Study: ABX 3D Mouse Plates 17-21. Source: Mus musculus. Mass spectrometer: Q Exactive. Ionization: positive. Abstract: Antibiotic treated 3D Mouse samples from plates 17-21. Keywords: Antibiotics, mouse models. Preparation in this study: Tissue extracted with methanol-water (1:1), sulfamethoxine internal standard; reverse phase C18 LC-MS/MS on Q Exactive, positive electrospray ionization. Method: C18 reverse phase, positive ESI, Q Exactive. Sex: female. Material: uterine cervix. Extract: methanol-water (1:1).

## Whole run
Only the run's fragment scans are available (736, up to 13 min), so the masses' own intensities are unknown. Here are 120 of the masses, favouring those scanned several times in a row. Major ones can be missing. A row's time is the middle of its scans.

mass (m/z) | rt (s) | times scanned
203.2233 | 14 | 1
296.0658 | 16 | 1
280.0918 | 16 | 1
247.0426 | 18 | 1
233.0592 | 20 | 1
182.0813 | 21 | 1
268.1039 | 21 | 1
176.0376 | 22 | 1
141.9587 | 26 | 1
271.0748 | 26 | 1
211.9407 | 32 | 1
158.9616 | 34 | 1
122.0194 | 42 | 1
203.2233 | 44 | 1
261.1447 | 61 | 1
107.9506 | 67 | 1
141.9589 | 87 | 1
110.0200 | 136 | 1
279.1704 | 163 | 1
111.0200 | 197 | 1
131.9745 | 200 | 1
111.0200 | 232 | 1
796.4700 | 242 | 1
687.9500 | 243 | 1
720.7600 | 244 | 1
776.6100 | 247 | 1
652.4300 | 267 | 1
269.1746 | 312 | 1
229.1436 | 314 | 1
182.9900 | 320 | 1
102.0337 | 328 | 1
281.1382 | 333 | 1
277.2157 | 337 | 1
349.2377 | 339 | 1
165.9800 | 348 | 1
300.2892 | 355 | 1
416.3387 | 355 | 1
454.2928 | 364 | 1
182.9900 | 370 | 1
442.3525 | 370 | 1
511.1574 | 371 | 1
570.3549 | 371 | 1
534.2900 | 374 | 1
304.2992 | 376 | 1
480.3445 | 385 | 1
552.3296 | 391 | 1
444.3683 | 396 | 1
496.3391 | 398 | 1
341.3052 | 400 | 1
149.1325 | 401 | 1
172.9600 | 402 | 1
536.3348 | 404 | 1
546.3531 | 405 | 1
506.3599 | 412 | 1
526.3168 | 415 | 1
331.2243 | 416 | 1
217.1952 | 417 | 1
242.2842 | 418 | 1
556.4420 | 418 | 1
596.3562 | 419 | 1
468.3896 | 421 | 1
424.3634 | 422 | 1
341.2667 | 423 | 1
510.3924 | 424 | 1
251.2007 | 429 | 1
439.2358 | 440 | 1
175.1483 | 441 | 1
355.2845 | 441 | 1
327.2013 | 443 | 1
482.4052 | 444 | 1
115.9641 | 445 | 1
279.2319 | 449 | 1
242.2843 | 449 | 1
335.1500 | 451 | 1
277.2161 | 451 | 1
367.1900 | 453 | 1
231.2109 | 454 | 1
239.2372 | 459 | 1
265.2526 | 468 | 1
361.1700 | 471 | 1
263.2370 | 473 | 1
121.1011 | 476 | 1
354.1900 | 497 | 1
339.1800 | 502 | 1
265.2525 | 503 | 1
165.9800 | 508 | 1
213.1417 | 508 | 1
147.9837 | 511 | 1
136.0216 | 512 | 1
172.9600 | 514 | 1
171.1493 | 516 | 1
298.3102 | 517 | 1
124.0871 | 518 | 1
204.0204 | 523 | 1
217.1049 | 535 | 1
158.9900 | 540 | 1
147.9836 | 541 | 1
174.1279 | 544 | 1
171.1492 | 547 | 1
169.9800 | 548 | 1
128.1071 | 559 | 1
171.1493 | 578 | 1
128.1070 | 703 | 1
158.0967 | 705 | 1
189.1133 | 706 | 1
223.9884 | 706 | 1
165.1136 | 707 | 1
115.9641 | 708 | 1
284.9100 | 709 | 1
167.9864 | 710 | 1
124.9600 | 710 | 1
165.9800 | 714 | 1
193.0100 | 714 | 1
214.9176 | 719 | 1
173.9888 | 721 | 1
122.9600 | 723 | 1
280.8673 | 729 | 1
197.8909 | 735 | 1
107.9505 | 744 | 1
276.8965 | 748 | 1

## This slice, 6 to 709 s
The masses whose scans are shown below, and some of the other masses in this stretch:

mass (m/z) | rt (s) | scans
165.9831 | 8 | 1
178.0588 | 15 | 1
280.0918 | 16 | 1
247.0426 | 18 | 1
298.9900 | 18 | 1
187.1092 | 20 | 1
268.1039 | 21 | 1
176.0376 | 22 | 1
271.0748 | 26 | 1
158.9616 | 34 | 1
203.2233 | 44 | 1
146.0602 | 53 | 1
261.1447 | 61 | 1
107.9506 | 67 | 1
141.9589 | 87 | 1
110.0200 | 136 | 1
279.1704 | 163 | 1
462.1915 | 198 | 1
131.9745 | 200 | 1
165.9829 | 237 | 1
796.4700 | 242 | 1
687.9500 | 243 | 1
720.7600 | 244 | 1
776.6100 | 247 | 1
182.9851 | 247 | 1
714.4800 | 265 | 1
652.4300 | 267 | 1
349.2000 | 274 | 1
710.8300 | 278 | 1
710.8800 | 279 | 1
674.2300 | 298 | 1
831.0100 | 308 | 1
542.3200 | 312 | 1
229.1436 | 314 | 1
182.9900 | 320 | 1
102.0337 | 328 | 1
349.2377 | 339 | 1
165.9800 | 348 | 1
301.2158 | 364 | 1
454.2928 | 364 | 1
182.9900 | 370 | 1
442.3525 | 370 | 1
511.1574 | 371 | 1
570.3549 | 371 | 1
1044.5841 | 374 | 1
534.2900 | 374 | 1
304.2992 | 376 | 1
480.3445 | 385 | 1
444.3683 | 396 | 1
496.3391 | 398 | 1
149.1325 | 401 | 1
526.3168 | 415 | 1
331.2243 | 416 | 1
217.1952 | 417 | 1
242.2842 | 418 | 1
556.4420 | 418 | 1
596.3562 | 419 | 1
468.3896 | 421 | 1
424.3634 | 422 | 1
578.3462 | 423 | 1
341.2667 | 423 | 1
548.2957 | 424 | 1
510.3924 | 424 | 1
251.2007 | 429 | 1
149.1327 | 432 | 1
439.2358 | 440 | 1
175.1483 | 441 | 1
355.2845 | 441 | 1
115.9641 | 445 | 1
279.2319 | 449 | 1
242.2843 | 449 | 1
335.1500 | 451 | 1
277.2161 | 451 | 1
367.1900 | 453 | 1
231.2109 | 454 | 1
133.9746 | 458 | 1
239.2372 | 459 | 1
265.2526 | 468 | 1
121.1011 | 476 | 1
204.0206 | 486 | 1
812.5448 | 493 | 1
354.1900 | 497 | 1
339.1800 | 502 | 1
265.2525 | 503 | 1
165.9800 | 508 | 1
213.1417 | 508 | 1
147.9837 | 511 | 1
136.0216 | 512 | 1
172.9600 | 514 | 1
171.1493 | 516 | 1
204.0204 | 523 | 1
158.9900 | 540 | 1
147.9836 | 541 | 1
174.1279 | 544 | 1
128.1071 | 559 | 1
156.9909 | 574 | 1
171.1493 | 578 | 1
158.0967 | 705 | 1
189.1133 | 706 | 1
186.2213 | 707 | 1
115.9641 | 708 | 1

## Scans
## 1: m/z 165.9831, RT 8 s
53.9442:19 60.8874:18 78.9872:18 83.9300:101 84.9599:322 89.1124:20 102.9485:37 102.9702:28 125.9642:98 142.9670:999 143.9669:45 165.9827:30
Likely inorganic or metal-containing ion.

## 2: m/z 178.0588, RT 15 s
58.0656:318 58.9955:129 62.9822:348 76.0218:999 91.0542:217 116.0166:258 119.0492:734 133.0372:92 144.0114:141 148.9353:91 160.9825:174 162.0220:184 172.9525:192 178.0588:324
Ion formula C6H9N3NaO2+; adduct and structure open. A better scan would help confirm this.

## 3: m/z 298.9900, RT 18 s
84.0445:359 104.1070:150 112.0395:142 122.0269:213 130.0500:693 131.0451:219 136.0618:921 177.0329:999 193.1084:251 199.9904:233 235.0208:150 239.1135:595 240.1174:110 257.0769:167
Fragments with one fitting formula: 84.0445 C4H6NO+. Possible markers: 84.0445 (glutamate or glutamine fragment). Formula: undetermined. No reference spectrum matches.

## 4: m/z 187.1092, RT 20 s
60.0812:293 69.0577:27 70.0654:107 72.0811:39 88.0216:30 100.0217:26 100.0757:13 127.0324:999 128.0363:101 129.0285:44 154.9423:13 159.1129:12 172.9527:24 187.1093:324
Ion formula C8H16N3S+; adduct and structure open. What was isolated is the M+1 isotope of that ion.

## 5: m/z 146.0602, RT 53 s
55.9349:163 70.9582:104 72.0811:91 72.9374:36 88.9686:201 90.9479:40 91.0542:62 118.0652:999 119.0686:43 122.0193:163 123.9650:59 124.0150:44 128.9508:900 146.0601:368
Ion formula C9H8NO+; adduct and structure open. Much of the strong signal is not assigned to this ion.

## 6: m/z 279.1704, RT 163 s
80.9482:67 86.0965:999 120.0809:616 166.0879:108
[M+H]+ of C15H22N2O3; a weak lead is H-Leu-Phe-OH, CC(C)CC(N)C(=O)NC(Cc1ccccc1)C(=O)O or something close to it.
Fragment ions:
- 120.0809: C8H10N+
- 86.0965: C5H12N+

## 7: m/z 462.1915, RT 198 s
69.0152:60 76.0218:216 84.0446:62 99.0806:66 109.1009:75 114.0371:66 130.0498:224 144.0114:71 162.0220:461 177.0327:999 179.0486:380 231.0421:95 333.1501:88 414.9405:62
Likely formula C19H31N3O8S ([M+H]+, ion C19H32N3O8S+). Likely class: Carboxylic acids and derivatives.
Fragment ions:
- 162.0220: C5H8NO3S+
- 144.0114: C5H6NO2S+
- 130.0498: C5H8NO3+
- 114.0371: C5H8NS+
- 109.1009: C8H13+
- 99.0806: C6H11O+
- 84.0446: C4H6NO+
- 76.0218: C2H6NS+

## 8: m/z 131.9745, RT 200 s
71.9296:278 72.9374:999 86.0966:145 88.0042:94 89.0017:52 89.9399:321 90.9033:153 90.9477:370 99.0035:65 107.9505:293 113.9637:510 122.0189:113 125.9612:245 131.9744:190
Likely inorganic or metal-containing ion.

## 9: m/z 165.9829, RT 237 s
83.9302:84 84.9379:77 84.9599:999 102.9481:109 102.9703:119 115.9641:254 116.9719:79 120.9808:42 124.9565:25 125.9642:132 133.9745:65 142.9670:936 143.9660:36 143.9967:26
Likely inorganic or metal-containing ion.

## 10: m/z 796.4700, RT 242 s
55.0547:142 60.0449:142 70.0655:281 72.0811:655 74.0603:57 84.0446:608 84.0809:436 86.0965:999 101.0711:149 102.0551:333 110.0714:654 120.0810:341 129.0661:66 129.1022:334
Fragments with one fitting formula: 129.1022 C6H13N2O+, 129.0661 C5H9N2O2+, 120.0810 C8H10N+, 110.0714 C5H8N3+, 102.0551 C4H8NO2+, 101.0711 C4H9N2O+, 86.0965 C5H12N+, 84.0809 C5H10N+, 84.0446 C4H6NO+, 74.0603 C3H8NO+, 72.0811 C4H10N+, 70.0655 C4H8N+, 60.0449 C2H6NO+, 55.0547 C4H7+. Possible markers: 120.0810 (phenylalanine immonium), 110.0714 (histidine immonium), 86.0965 (leucine or isoleucine immonium). Formula: undetermined. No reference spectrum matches.

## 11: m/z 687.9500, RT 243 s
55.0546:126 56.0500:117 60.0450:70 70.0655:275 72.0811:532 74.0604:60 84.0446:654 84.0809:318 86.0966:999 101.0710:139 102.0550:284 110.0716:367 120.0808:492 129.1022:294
Fragments with one fitting formula: 129.1022 C6H13N2O+, 120.0808 C8H10N+, 110.0716 C5H8N3+, 102.0550 C4H8NO2+, 101.0710 C4H9N2O+, 86.0966 C5H12N+, 84.0809 C5H10N+, 84.0446 C4H6NO+, 74.0604 C3H8NO+, 72.0811 C4H10N+, 70.0655 C4H8N+, 60.0450 C2H6NO+, 56.0500 C3H6N+, 55.0546 C4H7+. Possible markers: 120.0808 (phenylalanine immonium), 110.0716 (histidine immonium), 86.0966 (leucine or isoleucine immonium). Formula: undetermined. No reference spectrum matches.

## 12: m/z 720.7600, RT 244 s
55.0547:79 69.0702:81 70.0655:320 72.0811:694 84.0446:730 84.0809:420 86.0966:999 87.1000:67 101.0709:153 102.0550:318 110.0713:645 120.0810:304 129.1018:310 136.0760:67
Formula candidates: C48H98NO2+ 0.75. If C48H98NO2+: peaks explained: 69.0702 C5H9+, 55.0547 C4H7+. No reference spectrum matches.

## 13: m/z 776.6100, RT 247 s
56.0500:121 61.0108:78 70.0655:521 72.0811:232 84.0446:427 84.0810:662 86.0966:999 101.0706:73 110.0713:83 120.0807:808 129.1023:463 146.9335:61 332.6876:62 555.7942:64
Fragments with one fitting formula: 129.1023 C6H13N2O+, 120.0807 C8H10N+, 110.0713 C5H8N3+, 101.0706 C4H9N2O+, 86.0966 C5H12N+, 84.0810 C5H10N+, 84.0446 C4H6NO+, 72.0811 C4H10N+, 70.0655 C4H8N+, 56.0500 C3H6N+. Possible markers: 120.0807 (phenylalanine immonium), 86.0966 (leucine or isoleucine immonium), 84.0810 (lysine or pipecolate immonium). Formula: undetermined. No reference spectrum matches.

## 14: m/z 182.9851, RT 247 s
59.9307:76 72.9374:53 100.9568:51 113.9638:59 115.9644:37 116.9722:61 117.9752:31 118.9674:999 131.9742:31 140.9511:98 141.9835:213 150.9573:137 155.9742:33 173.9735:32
Likely inorganic or metal-containing ion.

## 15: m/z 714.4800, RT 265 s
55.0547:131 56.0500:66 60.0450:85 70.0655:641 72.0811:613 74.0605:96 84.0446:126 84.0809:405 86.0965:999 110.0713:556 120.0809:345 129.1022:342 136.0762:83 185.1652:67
Fragments with one fitting formula: 136.0762 C8H10NO+, 129.1022 C6H13N2O+, 120.0809 C8H10N+, 110.0713 C5H8N3+, 86.0965 C5H12N+, 84.0809 C5H10N+, 84.0446 C4H6NO+, 74.0605 C3H8NO+, 72.0811 C4H10N+, 70.0655 C4H8N+, 60.0450 C2H6NO+, 56.0500 C3H6N+, 55.0547 C4H7+. Possible markers: 120.0809 (phenylalanine immonium), 110.0713 (histidine immonium), 86.0965 (leucine or isoleucine immonium). Formula: undetermined. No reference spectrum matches.

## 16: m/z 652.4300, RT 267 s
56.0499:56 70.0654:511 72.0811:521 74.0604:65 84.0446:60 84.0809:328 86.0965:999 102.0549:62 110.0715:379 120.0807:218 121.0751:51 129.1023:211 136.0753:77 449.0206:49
Fragments with one fitting formula: 129.1023 C6H13N2O+, 120.0807 C8H10N+, 110.0715 C5H8N3+, 102.0549 C4H8NO2+, 86.0965 C5H12N+, 84.0809 C5H10N+, 84.0446 C4H6NO+, 74.0604 C3H8NO+, 72.0811 C4H10N+, 70.0654 C4H8N+, 56.0499 C3H6N+. Possible markers: 120.0807 (phenylalanine immonium), 110.0715 (histidine immonium), 86.0965 (leucine or isoleucine immonium). Formula: undetermined. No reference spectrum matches.

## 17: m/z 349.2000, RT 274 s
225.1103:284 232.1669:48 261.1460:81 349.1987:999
Best ion formula, uncertain: C18H30NaO5+. A better scan would help confirm this.
Fragment ions:
- 349.1987: C18H30NaO5+ (precursor)
- 261.1460: C14H22NaO3+ (loss of C4H8O2)
- 225.1103: C10H18NaO4+

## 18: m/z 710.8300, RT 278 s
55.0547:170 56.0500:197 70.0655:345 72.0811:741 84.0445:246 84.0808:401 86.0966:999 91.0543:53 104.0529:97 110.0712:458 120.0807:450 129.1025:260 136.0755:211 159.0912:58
Fragments with one fitting formula: 159.0912 C10H11N2+, 136.0755 C8H10NO+, 129.1025 C6H13N2O+, 120.0807 C8H10N+, 110.0712 C5H8N3+, 91.0543 C7H7+, 86.0966 C5H12N+, 84.0808 C5H10N+, 84.0445 C4H6NO+, 72.0811 C4H10N+, 70.0655 C4H8N+, 56.0500 C3H6N+, 55.0547 C4H7+. Possible markers: 136.0755 (tyrosine immonium), 120.0807 (phenylalanine immonium), 110.0712 (histidine immonium). Formula: undetermined. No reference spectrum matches.

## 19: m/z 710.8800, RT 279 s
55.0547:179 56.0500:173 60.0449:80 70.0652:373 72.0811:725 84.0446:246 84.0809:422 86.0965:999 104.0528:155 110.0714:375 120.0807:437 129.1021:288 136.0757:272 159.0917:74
Fragments with one fitting formula: 159.0917 C10H11N2+, 136.0757 C8H10NO+, 129.1021 C6H13N2O+, 120.0807 C8H10N+, 110.0714 C5H8N3+, 86.0965 C5H12N+, 84.0809 C5H10N+, 84.0446 C4H6NO+, 72.0811 C4H10N+, 70.0652 C4H8N+, 60.0449 C2H6NO+, 56.0500 C3H6N+, 55.0547 C4H7+. Possible markers: 136.0757 (tyrosine immonium), 120.0807 (phenylalanine immonium), 110.0714 (histidine immonium). Formula: undetermined. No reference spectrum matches.

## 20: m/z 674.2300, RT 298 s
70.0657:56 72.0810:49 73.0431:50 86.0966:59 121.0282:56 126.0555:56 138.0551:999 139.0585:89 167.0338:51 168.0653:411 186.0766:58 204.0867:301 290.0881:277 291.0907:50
Fragments with one fitting formula: 168.0653 C8H10NO3+, 138.0551 C7H8NO2+, 126.0555 C6H8NO2+, 86.0966 C5H12N+, 70.0657 C4H8N+. Formula: undetermined. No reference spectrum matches.

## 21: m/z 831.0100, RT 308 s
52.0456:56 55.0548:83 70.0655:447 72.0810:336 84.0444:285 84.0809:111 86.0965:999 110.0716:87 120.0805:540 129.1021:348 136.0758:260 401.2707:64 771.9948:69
Fragments with one fitting formula: 136.0758 C8H10NO+, 129.1021 C6H13N2O+, 120.0805 C8H10N+, 110.0716 C5H8N3+, 86.0965 C5H12N+, 84.0809 C5H10N+, 84.0444 C4H6NO+, 72.0810 C4H10N+, 70.0655 C4H8N+, 55.0548 C4H7+. Possible markers: 136.0758 (tyrosine immonium), 120.0805 (phenylalanine immonium), 86.0965 (leucine or isoleucine immonium). Formula: undetermined. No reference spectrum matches.

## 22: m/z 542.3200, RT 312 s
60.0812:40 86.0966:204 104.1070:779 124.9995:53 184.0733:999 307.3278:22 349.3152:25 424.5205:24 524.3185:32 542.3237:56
Fragments with one fitting formula: 104.1070 C5H14NO+, 86.0966 C5H12N+. Possible markers: 104.1070 (choline). Formula: undetermined. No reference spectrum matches.

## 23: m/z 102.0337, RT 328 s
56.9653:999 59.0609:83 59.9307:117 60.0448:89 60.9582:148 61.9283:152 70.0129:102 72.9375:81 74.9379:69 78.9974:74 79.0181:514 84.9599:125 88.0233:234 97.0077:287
Formula: undetermined. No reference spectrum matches.

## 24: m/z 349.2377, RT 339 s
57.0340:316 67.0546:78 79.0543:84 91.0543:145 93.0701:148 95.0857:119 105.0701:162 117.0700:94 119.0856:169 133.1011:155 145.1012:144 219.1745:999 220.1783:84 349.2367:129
Ion formula C21H33O4+; adduct and structure open. A better scan would help confirm this.
Fragment ions:
- 349.2367: C21H33O4+ (precursor)
- 219.1745: C15H23O+
- 145.1012: C11H13+
- 133.1011: C10H13+
- 119.0856: C9H11+
- 117.0700: C9H9+
- 105.0701: C8H9+
- 95.0857: C7H11+
- 93.0701: C7H9+
- 91.0543: C7H7+
- 79.0543: C6H7+
- 67.0546: C5H7+
- 57.0340: C3H5O+
Chance of each structure for C21H32O4 [M+H]+:
- 7% 6,7,16-trihydroxyhenicosa-8,10,14-trien-12-yn-2-one, CCCCCC(O)C=CC#CC=CC=CC(O)C(O)CCCC(C)=O
- 93% something else

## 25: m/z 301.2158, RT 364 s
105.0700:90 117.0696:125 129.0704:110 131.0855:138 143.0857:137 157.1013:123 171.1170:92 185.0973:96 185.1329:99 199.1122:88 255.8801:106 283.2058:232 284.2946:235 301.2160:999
Ion formula C20H29O2+; adduct and structure open.
Fragment ions:
- 301.2160: C20H29O2+ (precursor)
- 283.2058: C20H27O+ (loss of H2O)
- 199.1122: C14H15O+
- 185.1329: C14H17+
- 171.1170: C13H15+
- 157.1013: C12H13+
- 143.0857: C11H11+
- 131.0855: C10H11+
- 129.0704: C10H9+
- 117.0696: C9H9+
- 105.0700: C8H9+

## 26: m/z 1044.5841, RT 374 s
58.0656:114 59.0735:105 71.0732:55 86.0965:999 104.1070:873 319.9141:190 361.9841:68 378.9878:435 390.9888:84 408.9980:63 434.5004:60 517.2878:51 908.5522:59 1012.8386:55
Fragments with one fitting formula: 104.1070 C5H14NO+, 86.0965 C5H12N+, 58.0656 C3H8N+. Possible markers: 104.1070 (choline), 86.0965 (leucine or isoleucine immonium). Formula: undetermined. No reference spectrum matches.

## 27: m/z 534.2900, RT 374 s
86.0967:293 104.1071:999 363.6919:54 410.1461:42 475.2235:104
Fragments with one fitting formula: 104.1071 C5H14NO+, 86.0967 C5H12N+. Possible markers: 104.1071 (choline), 86.0967 (leucine or isoleucine immonium). Formula candidates: C25H44NO11+ 0.16. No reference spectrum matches.

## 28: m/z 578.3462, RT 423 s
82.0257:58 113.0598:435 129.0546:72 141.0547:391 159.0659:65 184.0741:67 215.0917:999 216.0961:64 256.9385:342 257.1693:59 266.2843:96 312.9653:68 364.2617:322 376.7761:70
Best ion formula, uncertain: C28H53NO9P+. Another ion of the same compound would help confirm this.
Fragment ions:
- 364.2617: C18H39NO4P+
- 266.2843: C18H36N+
- 215.0917: C10H15O5+
- 184.0741: C5H15NO4P+
- 159.0659: C7H11O4+
- 141.0547: C7H9O3+
- 129.0546: C6H9O3+
- 113.0598: C6H9O2+

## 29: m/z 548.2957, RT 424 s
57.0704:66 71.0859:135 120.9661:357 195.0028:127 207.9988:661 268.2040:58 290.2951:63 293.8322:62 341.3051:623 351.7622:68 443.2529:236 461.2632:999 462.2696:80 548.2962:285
Tentatively the lipid LPS 18:0 (C24H48NO9P, [M+Na]+).
Fragment ions:
- 548.2962: C24H48NNaO9P+ (precursor)
- 461.2632: C21H43NaO7P+ (loss of C3H5NO2)
- 443.2529: C21H41NaO6P+
- 341.3051: C21H41O3+
- 207.9988: C3H8NNaO6P+
- 195.0028: C3H9NaO6P+
- 71.0859: C5H11+
- 57.0704: C4H9+

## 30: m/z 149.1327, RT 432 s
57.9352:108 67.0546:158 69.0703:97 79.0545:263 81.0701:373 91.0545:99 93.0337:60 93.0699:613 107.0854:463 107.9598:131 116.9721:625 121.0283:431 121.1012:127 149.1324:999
Ion formula C11H17+; adduct and structure open.
Fragment ions:
- 149.1324: C11H17+ (precursor)
- 121.1012: C9H13+ (loss of C2H4)
- 107.0854: C8H11+ (loss of C3H6)
- 93.0699: C7H9+ (loss of C4H8)
- 91.0545: C7H7+ (loss of C4H10)
- 81.0701: C6H9+ (loss of C5H8)
- 79.0545: C6H7+ (loss of C5H10)
- 69.0703: C5H9+ (loss of C6H8)
- 67.0546: C5H7+ (loss of C6H10)

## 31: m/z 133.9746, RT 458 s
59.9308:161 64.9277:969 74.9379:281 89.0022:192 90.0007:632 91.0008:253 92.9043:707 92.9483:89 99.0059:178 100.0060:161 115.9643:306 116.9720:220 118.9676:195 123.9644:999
Likely inorganic or metal-containing ion.

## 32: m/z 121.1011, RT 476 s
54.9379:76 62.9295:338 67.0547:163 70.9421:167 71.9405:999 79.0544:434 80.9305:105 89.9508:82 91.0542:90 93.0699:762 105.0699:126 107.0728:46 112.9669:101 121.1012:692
Ion formula C9H13+; adduct and structure open.

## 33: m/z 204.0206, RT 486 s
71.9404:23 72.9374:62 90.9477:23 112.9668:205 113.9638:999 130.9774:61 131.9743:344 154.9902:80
Likely inorganic or metal-containing ion.

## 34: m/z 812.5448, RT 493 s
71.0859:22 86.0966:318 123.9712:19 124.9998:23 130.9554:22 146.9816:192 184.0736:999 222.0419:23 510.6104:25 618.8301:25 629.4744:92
Best ion formula, uncertain: C42H80NNaO10P+.
Fragment ions:
- 146.9816: C2H5NaO4P+
- 86.0966: C5H12N+

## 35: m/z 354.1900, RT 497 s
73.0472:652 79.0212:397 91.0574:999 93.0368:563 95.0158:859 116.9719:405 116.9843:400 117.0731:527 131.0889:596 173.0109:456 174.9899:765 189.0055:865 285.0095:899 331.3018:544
Formula: undetermined. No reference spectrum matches.

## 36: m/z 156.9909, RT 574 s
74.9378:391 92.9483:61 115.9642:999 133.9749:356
Likely inorganic or metal-containing ion.

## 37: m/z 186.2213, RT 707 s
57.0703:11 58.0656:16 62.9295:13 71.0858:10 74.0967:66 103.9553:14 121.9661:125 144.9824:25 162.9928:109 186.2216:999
Best ion formula, uncertain: C12H28N+.

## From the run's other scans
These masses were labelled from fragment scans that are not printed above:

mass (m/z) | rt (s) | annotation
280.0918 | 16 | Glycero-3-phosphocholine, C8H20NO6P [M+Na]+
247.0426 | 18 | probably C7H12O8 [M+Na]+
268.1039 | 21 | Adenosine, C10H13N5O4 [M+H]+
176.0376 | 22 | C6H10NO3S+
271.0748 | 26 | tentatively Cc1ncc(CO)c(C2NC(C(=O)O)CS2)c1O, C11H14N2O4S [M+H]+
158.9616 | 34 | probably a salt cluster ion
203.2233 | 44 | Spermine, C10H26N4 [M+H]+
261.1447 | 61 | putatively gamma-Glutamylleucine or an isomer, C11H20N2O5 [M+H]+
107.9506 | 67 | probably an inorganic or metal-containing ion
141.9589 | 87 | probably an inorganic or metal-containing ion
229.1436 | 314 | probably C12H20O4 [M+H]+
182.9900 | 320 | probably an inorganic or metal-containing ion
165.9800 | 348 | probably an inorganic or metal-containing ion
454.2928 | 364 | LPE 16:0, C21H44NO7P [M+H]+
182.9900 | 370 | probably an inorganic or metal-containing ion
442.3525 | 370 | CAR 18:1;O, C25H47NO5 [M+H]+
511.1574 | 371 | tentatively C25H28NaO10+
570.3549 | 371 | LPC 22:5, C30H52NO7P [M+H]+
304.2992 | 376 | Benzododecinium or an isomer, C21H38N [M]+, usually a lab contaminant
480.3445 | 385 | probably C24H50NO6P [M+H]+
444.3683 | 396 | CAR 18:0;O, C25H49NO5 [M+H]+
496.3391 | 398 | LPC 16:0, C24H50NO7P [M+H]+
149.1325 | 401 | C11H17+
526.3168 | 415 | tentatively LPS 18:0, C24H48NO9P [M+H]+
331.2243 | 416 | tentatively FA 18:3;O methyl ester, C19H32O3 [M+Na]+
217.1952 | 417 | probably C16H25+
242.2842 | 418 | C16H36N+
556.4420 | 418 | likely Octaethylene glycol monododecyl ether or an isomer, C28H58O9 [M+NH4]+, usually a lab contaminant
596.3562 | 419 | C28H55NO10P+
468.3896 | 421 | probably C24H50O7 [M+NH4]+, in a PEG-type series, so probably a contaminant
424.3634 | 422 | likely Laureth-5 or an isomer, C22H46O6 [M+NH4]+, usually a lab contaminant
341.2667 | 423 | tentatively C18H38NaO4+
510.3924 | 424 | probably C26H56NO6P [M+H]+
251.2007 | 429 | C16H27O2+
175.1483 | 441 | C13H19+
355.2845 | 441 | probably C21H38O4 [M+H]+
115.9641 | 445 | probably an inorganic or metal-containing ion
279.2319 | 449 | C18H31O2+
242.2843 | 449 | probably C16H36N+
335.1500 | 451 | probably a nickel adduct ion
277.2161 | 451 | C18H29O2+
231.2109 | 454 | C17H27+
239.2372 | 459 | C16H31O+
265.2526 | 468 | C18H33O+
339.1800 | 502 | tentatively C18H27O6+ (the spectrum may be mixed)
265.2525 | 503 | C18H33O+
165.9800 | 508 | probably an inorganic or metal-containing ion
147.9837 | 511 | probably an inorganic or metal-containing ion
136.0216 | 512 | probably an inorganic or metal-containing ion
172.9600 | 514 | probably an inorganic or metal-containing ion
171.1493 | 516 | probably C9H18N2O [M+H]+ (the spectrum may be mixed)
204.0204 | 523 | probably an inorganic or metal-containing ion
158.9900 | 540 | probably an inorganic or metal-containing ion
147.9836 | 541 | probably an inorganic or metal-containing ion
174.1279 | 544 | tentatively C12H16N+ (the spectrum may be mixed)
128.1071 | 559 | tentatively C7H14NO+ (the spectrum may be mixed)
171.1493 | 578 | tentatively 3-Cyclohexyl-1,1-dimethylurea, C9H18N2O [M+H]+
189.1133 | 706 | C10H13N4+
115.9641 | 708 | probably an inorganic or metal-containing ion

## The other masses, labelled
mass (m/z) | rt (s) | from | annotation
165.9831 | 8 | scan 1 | probably an inorganic or metal-containing ion
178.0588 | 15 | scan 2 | probably C6H9N3NaO2+
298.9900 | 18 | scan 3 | not assigned
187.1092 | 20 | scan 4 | perhaps an isotope peak of C8H16N3S+
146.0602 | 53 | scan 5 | probably C9H8NO+ (the spectrum may be mixed)
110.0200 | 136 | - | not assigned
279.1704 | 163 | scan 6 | tentatively H-Leu-Phe-OH or an isomer, C15H22N2O3 [M+H]+
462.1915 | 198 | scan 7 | probably C19H31N3O8S [M+H]+
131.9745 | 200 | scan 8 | probably an inorganic or metal-containing ion
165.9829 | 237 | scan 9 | probably an inorganic or metal-containing ion
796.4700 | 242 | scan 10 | not assigned
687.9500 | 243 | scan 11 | not assigned
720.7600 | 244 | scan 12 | not assigned
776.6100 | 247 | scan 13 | not assigned
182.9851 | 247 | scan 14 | probably an inorganic or metal-containing ion
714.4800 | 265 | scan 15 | not assigned
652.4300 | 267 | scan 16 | not assigned
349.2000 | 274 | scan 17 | tentatively C18H30NaO5+
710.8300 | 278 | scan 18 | not assigned
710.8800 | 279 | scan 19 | not assigned
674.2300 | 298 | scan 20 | not assigned
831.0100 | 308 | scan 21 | not assigned
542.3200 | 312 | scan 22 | not assigned
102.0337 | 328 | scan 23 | not assigned
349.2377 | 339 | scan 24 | probably C21H33O4+
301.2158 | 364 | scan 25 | C20H29O2+
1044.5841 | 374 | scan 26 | not assigned
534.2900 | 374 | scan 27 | not assigned
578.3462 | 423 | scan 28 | tentatively C28H53NO9P+
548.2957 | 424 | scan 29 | tentatively LPS 18:0, C24H48NO9P [M+Na]+
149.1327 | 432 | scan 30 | C11H17+
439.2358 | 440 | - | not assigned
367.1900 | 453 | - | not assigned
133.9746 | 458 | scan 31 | probably an inorganic or metal-containing ion
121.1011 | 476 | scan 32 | probably C9H13+
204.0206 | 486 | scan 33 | probably an inorganic or metal-containing ion
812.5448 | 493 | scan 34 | tentatively C42H80NNaO10P+
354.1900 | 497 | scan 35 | not assigned
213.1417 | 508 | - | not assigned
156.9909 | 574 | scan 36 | probably an inorganic or metal-containing ion
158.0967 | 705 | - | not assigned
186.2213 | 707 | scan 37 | tentatively C12H28N+